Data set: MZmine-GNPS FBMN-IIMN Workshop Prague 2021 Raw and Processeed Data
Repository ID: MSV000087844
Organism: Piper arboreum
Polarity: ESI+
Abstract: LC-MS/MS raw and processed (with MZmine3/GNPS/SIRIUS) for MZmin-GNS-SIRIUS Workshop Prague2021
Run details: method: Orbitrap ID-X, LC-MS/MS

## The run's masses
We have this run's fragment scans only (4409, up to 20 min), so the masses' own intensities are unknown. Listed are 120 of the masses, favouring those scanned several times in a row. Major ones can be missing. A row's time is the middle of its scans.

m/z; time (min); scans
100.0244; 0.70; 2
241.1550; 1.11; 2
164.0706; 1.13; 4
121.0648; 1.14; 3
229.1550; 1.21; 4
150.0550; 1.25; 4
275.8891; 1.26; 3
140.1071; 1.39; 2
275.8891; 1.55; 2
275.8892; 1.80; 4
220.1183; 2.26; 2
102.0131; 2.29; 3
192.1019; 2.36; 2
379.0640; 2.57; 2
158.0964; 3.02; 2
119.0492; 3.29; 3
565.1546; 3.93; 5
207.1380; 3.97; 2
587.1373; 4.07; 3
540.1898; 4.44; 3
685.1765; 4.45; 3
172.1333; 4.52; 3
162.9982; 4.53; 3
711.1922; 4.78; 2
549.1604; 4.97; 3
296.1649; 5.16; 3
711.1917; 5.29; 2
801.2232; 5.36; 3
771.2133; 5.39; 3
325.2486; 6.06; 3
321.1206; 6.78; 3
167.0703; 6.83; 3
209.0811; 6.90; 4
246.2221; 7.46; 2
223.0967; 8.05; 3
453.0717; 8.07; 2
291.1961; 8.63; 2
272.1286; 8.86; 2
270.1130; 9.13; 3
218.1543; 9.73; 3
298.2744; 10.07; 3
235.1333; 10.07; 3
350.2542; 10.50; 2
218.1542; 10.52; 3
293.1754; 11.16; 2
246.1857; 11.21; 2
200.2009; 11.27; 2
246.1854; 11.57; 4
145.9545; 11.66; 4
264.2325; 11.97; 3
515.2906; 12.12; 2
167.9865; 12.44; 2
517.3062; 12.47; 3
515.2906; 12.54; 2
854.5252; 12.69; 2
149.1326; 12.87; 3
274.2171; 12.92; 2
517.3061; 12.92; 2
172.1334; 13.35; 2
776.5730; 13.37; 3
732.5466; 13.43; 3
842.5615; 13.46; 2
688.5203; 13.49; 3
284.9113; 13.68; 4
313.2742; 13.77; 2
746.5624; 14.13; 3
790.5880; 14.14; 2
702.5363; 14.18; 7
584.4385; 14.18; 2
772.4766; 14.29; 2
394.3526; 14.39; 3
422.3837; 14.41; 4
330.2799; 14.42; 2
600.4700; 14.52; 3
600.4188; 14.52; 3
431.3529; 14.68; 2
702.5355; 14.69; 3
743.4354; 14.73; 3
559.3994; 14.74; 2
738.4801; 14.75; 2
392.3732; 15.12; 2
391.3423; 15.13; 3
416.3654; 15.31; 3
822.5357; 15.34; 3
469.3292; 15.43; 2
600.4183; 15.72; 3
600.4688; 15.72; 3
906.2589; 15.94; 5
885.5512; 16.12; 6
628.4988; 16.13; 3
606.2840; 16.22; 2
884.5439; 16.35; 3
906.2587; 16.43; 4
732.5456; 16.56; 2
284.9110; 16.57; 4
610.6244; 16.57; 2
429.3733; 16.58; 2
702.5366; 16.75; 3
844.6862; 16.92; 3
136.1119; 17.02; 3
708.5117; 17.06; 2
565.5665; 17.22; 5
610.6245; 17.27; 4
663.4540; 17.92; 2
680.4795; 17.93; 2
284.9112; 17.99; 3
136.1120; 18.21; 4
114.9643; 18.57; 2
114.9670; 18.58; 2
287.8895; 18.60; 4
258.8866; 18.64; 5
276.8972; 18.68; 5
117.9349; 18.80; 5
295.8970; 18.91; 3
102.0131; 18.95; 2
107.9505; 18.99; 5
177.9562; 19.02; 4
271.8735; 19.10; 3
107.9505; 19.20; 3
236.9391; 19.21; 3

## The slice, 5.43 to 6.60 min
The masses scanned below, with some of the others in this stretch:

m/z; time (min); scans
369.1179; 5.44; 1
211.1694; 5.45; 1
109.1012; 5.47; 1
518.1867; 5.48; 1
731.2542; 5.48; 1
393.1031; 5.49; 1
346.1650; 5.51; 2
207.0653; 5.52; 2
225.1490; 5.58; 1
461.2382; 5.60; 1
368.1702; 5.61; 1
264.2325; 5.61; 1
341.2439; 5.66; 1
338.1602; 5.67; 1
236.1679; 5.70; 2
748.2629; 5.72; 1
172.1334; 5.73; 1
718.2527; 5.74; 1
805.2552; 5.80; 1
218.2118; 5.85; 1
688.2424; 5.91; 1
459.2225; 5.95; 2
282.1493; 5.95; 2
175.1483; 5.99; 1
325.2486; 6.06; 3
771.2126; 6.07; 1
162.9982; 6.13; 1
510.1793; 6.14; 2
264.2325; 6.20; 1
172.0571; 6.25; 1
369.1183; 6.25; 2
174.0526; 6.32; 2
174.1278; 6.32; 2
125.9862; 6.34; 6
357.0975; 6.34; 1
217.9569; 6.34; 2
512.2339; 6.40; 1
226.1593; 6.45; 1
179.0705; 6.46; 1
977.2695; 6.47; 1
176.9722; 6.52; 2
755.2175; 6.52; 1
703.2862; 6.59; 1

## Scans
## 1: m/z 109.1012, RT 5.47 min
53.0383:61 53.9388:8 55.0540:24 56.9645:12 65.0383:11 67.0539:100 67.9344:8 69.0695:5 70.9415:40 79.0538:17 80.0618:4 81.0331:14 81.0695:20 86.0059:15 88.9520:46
Ion formula C8H13+; adduct and structure open. May be an in-source fragment. Confidence 1.00.
Peak formulas, by exact mass:
m/z 53.0383 C4H5+ (loss of C4H8)
m/z 55.0540 C4H7+ (loss of C4H6)
m/z 65.0383 C5H5+ (loss of C3H8)
m/z 67.0539 C5H7+ (loss of C3H6)
m/z 69.0695 C5H9+ (loss of C3H4)
m/z 79.0538 C6H7+ (loss of C2H6)
m/z 81.0695 C6H9+ (loss of C2H4)

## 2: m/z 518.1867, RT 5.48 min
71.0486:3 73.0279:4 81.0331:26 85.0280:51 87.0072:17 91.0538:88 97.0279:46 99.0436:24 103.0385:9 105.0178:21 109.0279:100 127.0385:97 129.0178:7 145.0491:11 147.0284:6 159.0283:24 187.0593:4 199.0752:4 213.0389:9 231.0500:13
Ion C22H32NO13+, likely [M+NH4]+ of C22H28O13; structure open. Confidence 0.99.
Peak formulas, by exact mass:
m/z 81.0331 C5H5O+
m/z 85.0280 C4H5O2+
m/z 87.0072 C3H3O3+
m/z 91.0538 C7H7+
m/z 97.0279 C5H5O2+
m/z 99.0436 C5H7O2+
m/z 103.0385 C4H7O3+
m/z 105.0178 C3H5O4+
m/z 109.0279 C6H5O2+
m/z 127.0385 C6H7O3+
m/z 129.0178 C5H5O4+
m/z 145.0491 C6H9O4+
m/z 147.0284 C5H7O5+
m/z 159.0283 C6H7O5+
m/z 199.0752 C13H11O2+
m/z 213.0389 C9H9O6+
m/z 231.0500 C9H11O7+

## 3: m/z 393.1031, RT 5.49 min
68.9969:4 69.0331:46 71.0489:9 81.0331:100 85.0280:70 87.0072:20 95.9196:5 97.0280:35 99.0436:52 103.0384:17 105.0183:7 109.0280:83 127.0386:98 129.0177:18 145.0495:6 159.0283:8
Ion formula C15H21O12+; adduct and structure open. Confidence 0.98.
Peak formulas, by exact mass:
m/z 68.9969 C3HO2+
m/z 69.0331 C4H5O+
m/z 71.0489 C4H7O+
m/z 81.0331 C5H5O+
m/z 85.0280 C4H5O2+
m/z 87.0072 C3H3O3+
m/z 97.0280 C5H5O2+
m/z 99.0436 C5H7O2+
m/z 103.0384 C4H7O3+
m/z 105.0183 C3H5O4+
m/z 109.0280 C6H5O2+
m/z 127.0386 C6H7O3+
m/z 129.0177 C5H5O4+
m/z 145.0495 C6H9O4+
m/z 159.0283 C6H7O5+

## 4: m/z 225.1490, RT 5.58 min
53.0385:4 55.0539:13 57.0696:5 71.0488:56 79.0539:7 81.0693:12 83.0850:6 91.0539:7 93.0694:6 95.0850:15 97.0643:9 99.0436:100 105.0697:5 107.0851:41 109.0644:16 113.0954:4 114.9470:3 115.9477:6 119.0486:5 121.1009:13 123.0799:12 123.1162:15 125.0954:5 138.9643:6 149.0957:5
Ion formula C13H21O3+; adduct and structure open. Another ion of the same compound would help confirm this. Confidence 0.95.
Peak formulas, by exact mass:
m/z 55.0539 C4H7+ (loss of C9H14O3)
m/z 57.0696 C4H9+ (loss of C9H12O3)
m/z 71.0488 C4H7O+ (loss of C9H14O2)
m/z 79.0539 C6H7+ (loss of C7H14O3)
m/z 81.0693 C6H9+ (loss of C7H12O3)
m/z 83.0850 C6H11+ (loss of C7H10O3)
m/z 91.0539 C7H7+ (loss of C6H14O3)
m/z 93.0694 C7H9+ (loss of C6H12O3)
m/z 95.0850 C7H11+ (loss of C6H10O3)
m/z 97.0643 C6H9O+ (loss of C7H12O2)
m/z 99.0436 C5H7O2+ (loss of C8H14O)
m/z 105.0697 C8H9+ (loss of C5H12O3)
m/z 107.0851 C8H11+ (loss of C5H10O3)
m/z 109.0644 C7H9O+ (loss of C6H12O2)
m/z 113.0954 C7H13O+ (loss of C6H8O2)
m/z 119.0486 C8H7O+
m/z 121.1009 C9H13+ (loss of C4H8O3)
m/z 123.0799 C8H11O+ (loss of C5H10O2)
m/z 123.1162 C9H15+ (loss of C4H6O3)
m/z 125.0954 C8H13O+ (loss of C5H8O2)
m/z 149.0957 C10H13O+ (loss of C3H8O2)

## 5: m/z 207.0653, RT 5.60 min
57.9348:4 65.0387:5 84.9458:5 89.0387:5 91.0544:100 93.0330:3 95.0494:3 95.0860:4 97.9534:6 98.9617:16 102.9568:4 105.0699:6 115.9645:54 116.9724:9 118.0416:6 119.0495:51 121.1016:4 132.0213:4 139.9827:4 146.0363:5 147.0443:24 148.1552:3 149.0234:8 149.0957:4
Ion formula C11H11O4+; adduct and structure open. Confidence 1.00. Class: Cinnamic acids and derivatives. May be an in-source fragment.
Peak formulas, by exact mass:
m/z 65.0387 C5H5+ (loss of C6H6O4)
m/z 89.0387 C7H5+ (loss of C4H6O4)
m/z 91.0544 C7H7+ (loss of C4H4O4)
m/z 105.0699 C8H9+ (loss of C3H2O4)
m/z 119.0495 C8H7O+ (loss of C3H4O3)
m/z 147.0443 C9H7O2+ (loss of C2H4O2)
m/z 149.0234 C8H5O3+ (loss of C3H6O)

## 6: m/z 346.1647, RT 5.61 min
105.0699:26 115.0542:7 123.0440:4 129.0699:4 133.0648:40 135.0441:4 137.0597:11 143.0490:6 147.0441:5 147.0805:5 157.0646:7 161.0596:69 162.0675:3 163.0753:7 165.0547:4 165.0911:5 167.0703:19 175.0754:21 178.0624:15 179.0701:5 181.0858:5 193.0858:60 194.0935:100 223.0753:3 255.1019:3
Ion formula C19H24NO5+; adduct and structure open. Confidence 0.98.
Peak formulas, by exact mass:
m/z 105.0699 C8H9+
m/z 115.0542 C9H7+
m/z 123.0440 C7H7O2+
m/z 129.0699 C10H9+
m/z 133.0648 C9H9O+
m/z 135.0441 C8H7O2+
m/z 137.0597 C8H9O2+
m/z 143.0490 C10H7O+
m/z 147.0441 C9H7O2+ (loss of C10H17NO3)
m/z 147.0805 C10H11O+ (loss of C9H13NO4)
m/z 157.0646 C11H9O+ (loss of C8H15NO4)
m/z 161.0596 C10H9O2+ (loss of C9H15NO3)
m/z 163.0753 C10H11O2+ (loss of C9H13NO3)
m/z 165.0547 C9H9O3+ (loss of C10H15NO2)
m/z 165.0911 C10H13O2+ (loss of C9H11NO3)
m/z 167.0703 C9H11O3+ (loss of C10H13NO2)
m/z 175.0754 C11H11O2+ (loss of C8H13NO3)
m/z 178.0624 C10H10O3+•
m/z 179.0701 C10H11O3+ (loss of C9H13NO2)
m/z 181.0858 C10H13O3+ (loss of C9H11NO2)
m/z 193.0858 C11H13O3+ (loss of C8H11NO2)
m/z 194.0935 C11H14O3+•

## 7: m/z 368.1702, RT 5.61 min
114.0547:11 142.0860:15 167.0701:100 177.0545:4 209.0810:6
Ion formula C18H26NO7+; adduct and structure open. Confidence 0.99.
Peak formulas, by exact mass:
m/z 114.0547 C5H8NO2+
m/z 142.0860 C7H12NO2+
m/z 167.0701 C9H11O3+
m/z 209.0810 C11H13O4+ (loss of C7H13NO3)

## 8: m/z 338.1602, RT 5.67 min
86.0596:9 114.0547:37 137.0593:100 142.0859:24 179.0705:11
Ion formula C17H24NO6+; adduct and structure open. Confidence 0.99.
Peak formulas, by exact mass:
m/z 86.0596 C4H8NO+
m/z 114.0547 C5H8NO2+
m/z 137.0593 C8H9O2+
m/z 142.0859 C7H12NO2+ (loss of C10H12O4)
m/z 179.0705 C10H11O3+ (loss of C7H13NO3)

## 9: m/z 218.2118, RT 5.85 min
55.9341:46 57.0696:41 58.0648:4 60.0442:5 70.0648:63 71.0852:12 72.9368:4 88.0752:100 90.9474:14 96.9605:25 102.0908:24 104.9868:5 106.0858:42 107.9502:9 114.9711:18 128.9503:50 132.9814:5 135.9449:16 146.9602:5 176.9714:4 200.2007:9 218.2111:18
Ion formula C12H28NO2+; adduct and structure open. Confidence 1.00.
Chance of each structure:
2-[2-hydroxyethyl(octyl)amino]ethanol, CCCCCCCCN(CCO)CCO as [M+H]+ (0.34)
Dodecanoic acid, CCCCCCCCCCCC(=O)O as [M+NH4]+ (0.25)
not listed (0.41)
Peak formulas, by exact mass:
m/z 57.0696 C4H9+ (loss of C8H19NO2)
m/z 60.0442 C2H6NO+ (loss of C10H22O)
m/z 70.0648 C4H8N+
m/z 71.0852 C5H11+ (loss of C7H17NO2)
m/z 88.0752 C4H10NO+ (loss of C8H18O)
m/z 102.0908 C5H12NO+ (loss of C7H16O)
m/z 106.0858 C4H12NO2+ (loss of C8H16)
m/z 200.2007 C12H26NO+ (loss of H2O)
m/z 218.2111 precursor

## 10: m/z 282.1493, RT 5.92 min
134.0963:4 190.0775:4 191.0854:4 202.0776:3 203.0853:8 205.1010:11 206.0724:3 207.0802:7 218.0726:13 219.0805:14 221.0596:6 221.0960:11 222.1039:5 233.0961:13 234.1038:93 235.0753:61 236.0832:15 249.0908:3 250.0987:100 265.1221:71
Ion formula C18H20NO2+; adduct and structure open. Confidence 1.00. Class: Aporphines.
Peak formulas, by exact mass:
m/z 134.0963 C9H12N+ (loss of C9H8O2)
m/z 191.0854 C15H11+ (loss of C3H9NO2)
m/z 203.0853 C16H11+
m/z 205.1010 C16H13+ (loss of C2H7NO2)
m/z 207.0802 C15H11O+ (loss of C3H9NO)
m/z 218.0726 C16H10O+•
m/z 219.0805 C16H11O+
m/z 221.0960 C16H13O+ (loss of C2H7NO)
m/z 233.0961 C17H13O+
m/z 234.1038 C17H14O+•
m/z 236.0832 C16H12O2+•
m/z 250.0987 C17H14O2+•
m/z 265.1221 C18H17O2+ (loss of NH3)

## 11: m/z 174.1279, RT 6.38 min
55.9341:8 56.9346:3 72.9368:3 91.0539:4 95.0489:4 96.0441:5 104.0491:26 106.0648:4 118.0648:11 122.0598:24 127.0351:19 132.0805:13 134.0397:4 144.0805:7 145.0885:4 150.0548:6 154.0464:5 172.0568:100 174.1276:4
Ion formula probably C12H16N+. Some main peaks are unassigned, so the spectrum may be mixed.

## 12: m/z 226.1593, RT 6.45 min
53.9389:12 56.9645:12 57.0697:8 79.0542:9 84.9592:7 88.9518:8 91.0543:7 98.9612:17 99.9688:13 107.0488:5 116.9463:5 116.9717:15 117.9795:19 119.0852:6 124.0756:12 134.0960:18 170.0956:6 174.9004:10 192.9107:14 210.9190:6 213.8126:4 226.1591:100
Ion formula probably C16H20N+. This spectrum alone may not be enough to confirm it. Some main peaks are unassigned, so the spectrum may be mixed.

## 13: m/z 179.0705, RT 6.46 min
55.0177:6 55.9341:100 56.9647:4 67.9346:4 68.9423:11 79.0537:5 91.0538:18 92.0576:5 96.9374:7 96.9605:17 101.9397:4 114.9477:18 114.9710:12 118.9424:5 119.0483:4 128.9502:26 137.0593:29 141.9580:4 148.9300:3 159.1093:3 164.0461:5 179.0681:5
Ion formula probably C10H11O3+. May be an in-source fragment. Some main peaks are unassigned, so the spectrum may be mixed.

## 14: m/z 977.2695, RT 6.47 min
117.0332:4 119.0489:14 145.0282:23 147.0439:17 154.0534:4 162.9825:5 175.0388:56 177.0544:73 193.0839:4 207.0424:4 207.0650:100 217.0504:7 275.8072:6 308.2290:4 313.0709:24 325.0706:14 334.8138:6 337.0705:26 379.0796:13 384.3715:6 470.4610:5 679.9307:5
Ion C48H49O22+, likely [M+H]+ of C48H48O22; structure open. Confidence 0.90. Class: Flavonoids.
Peak formulas, by exact mass:
m/z 117.0332 C8H5O+
m/z 119.0489 C8H7O+
m/z 145.0282 C9H5O2+
m/z 147.0439 C9H7O2+
m/z 175.0388 C10H7O3+
m/z 177.0544 C10H9O3+
m/z 207.0650 C11H11O4+
m/z 313.0709 C17H13O6+
m/z 325.0706 C18H13O6+
m/z 337.0705 C19H13O6+
m/z 379.0796 C21H15O7+

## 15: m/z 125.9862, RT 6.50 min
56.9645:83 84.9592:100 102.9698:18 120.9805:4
Likely calcium adduct ion: CaC3H4NO2+. Confidence 0.65.

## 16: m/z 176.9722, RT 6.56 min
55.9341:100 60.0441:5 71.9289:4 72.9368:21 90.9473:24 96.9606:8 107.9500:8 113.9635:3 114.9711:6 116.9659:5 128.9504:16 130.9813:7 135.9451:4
Reads as inorganic or metal-containing ion. Confidence 0.80.

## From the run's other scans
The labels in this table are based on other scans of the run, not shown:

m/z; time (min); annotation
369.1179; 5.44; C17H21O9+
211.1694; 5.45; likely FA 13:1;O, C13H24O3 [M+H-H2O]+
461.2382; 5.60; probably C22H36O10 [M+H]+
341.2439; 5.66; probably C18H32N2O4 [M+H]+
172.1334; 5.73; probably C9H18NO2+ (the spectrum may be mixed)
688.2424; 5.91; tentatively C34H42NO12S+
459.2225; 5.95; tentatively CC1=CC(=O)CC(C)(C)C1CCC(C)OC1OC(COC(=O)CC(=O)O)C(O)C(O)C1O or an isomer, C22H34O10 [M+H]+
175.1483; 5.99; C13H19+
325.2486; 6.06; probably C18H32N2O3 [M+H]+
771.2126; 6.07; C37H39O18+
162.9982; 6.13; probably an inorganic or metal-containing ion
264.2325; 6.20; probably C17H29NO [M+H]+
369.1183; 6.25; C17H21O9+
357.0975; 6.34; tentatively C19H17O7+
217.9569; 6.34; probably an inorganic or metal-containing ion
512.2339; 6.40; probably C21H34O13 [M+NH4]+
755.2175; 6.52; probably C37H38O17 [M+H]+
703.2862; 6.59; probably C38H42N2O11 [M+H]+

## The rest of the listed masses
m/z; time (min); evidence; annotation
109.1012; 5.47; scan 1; C8H13+
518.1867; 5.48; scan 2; probably C22H28O13 [M+NH4]+
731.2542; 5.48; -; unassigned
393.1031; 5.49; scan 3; C15H21O12+
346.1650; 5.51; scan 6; C19H24NO5+
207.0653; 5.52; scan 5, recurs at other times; C11H11O4+ (perhaps background, or a peak's tail)
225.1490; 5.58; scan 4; probably C13H21O3+
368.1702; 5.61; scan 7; C18H26NO7+
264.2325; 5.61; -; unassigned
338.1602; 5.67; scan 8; C17H24NO6+
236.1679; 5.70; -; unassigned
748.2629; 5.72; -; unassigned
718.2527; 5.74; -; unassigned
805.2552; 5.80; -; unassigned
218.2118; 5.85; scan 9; C12H28NO2+
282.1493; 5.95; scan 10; C18H20NO2+
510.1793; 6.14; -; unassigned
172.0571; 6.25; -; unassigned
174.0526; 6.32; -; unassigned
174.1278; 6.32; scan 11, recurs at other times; tentatively C12H16N+ (the spectrum may be mixed) (perhaps background, or a peak's tail)
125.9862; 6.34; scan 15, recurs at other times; probably a calcium adduct ion (perhaps background, or a peak's tail)
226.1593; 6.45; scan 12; tentatively C16H20N+ (the spectrum may be mixed)
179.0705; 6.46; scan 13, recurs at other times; tentatively C10H11O3+ (the spectrum may be mixed) (perhaps background, or a peak's tail)
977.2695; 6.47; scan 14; probably C48H48O22 [M+H]+
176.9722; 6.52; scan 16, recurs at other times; probably an inorganic or metal-containing ion (perhaps background, or a peak's tail)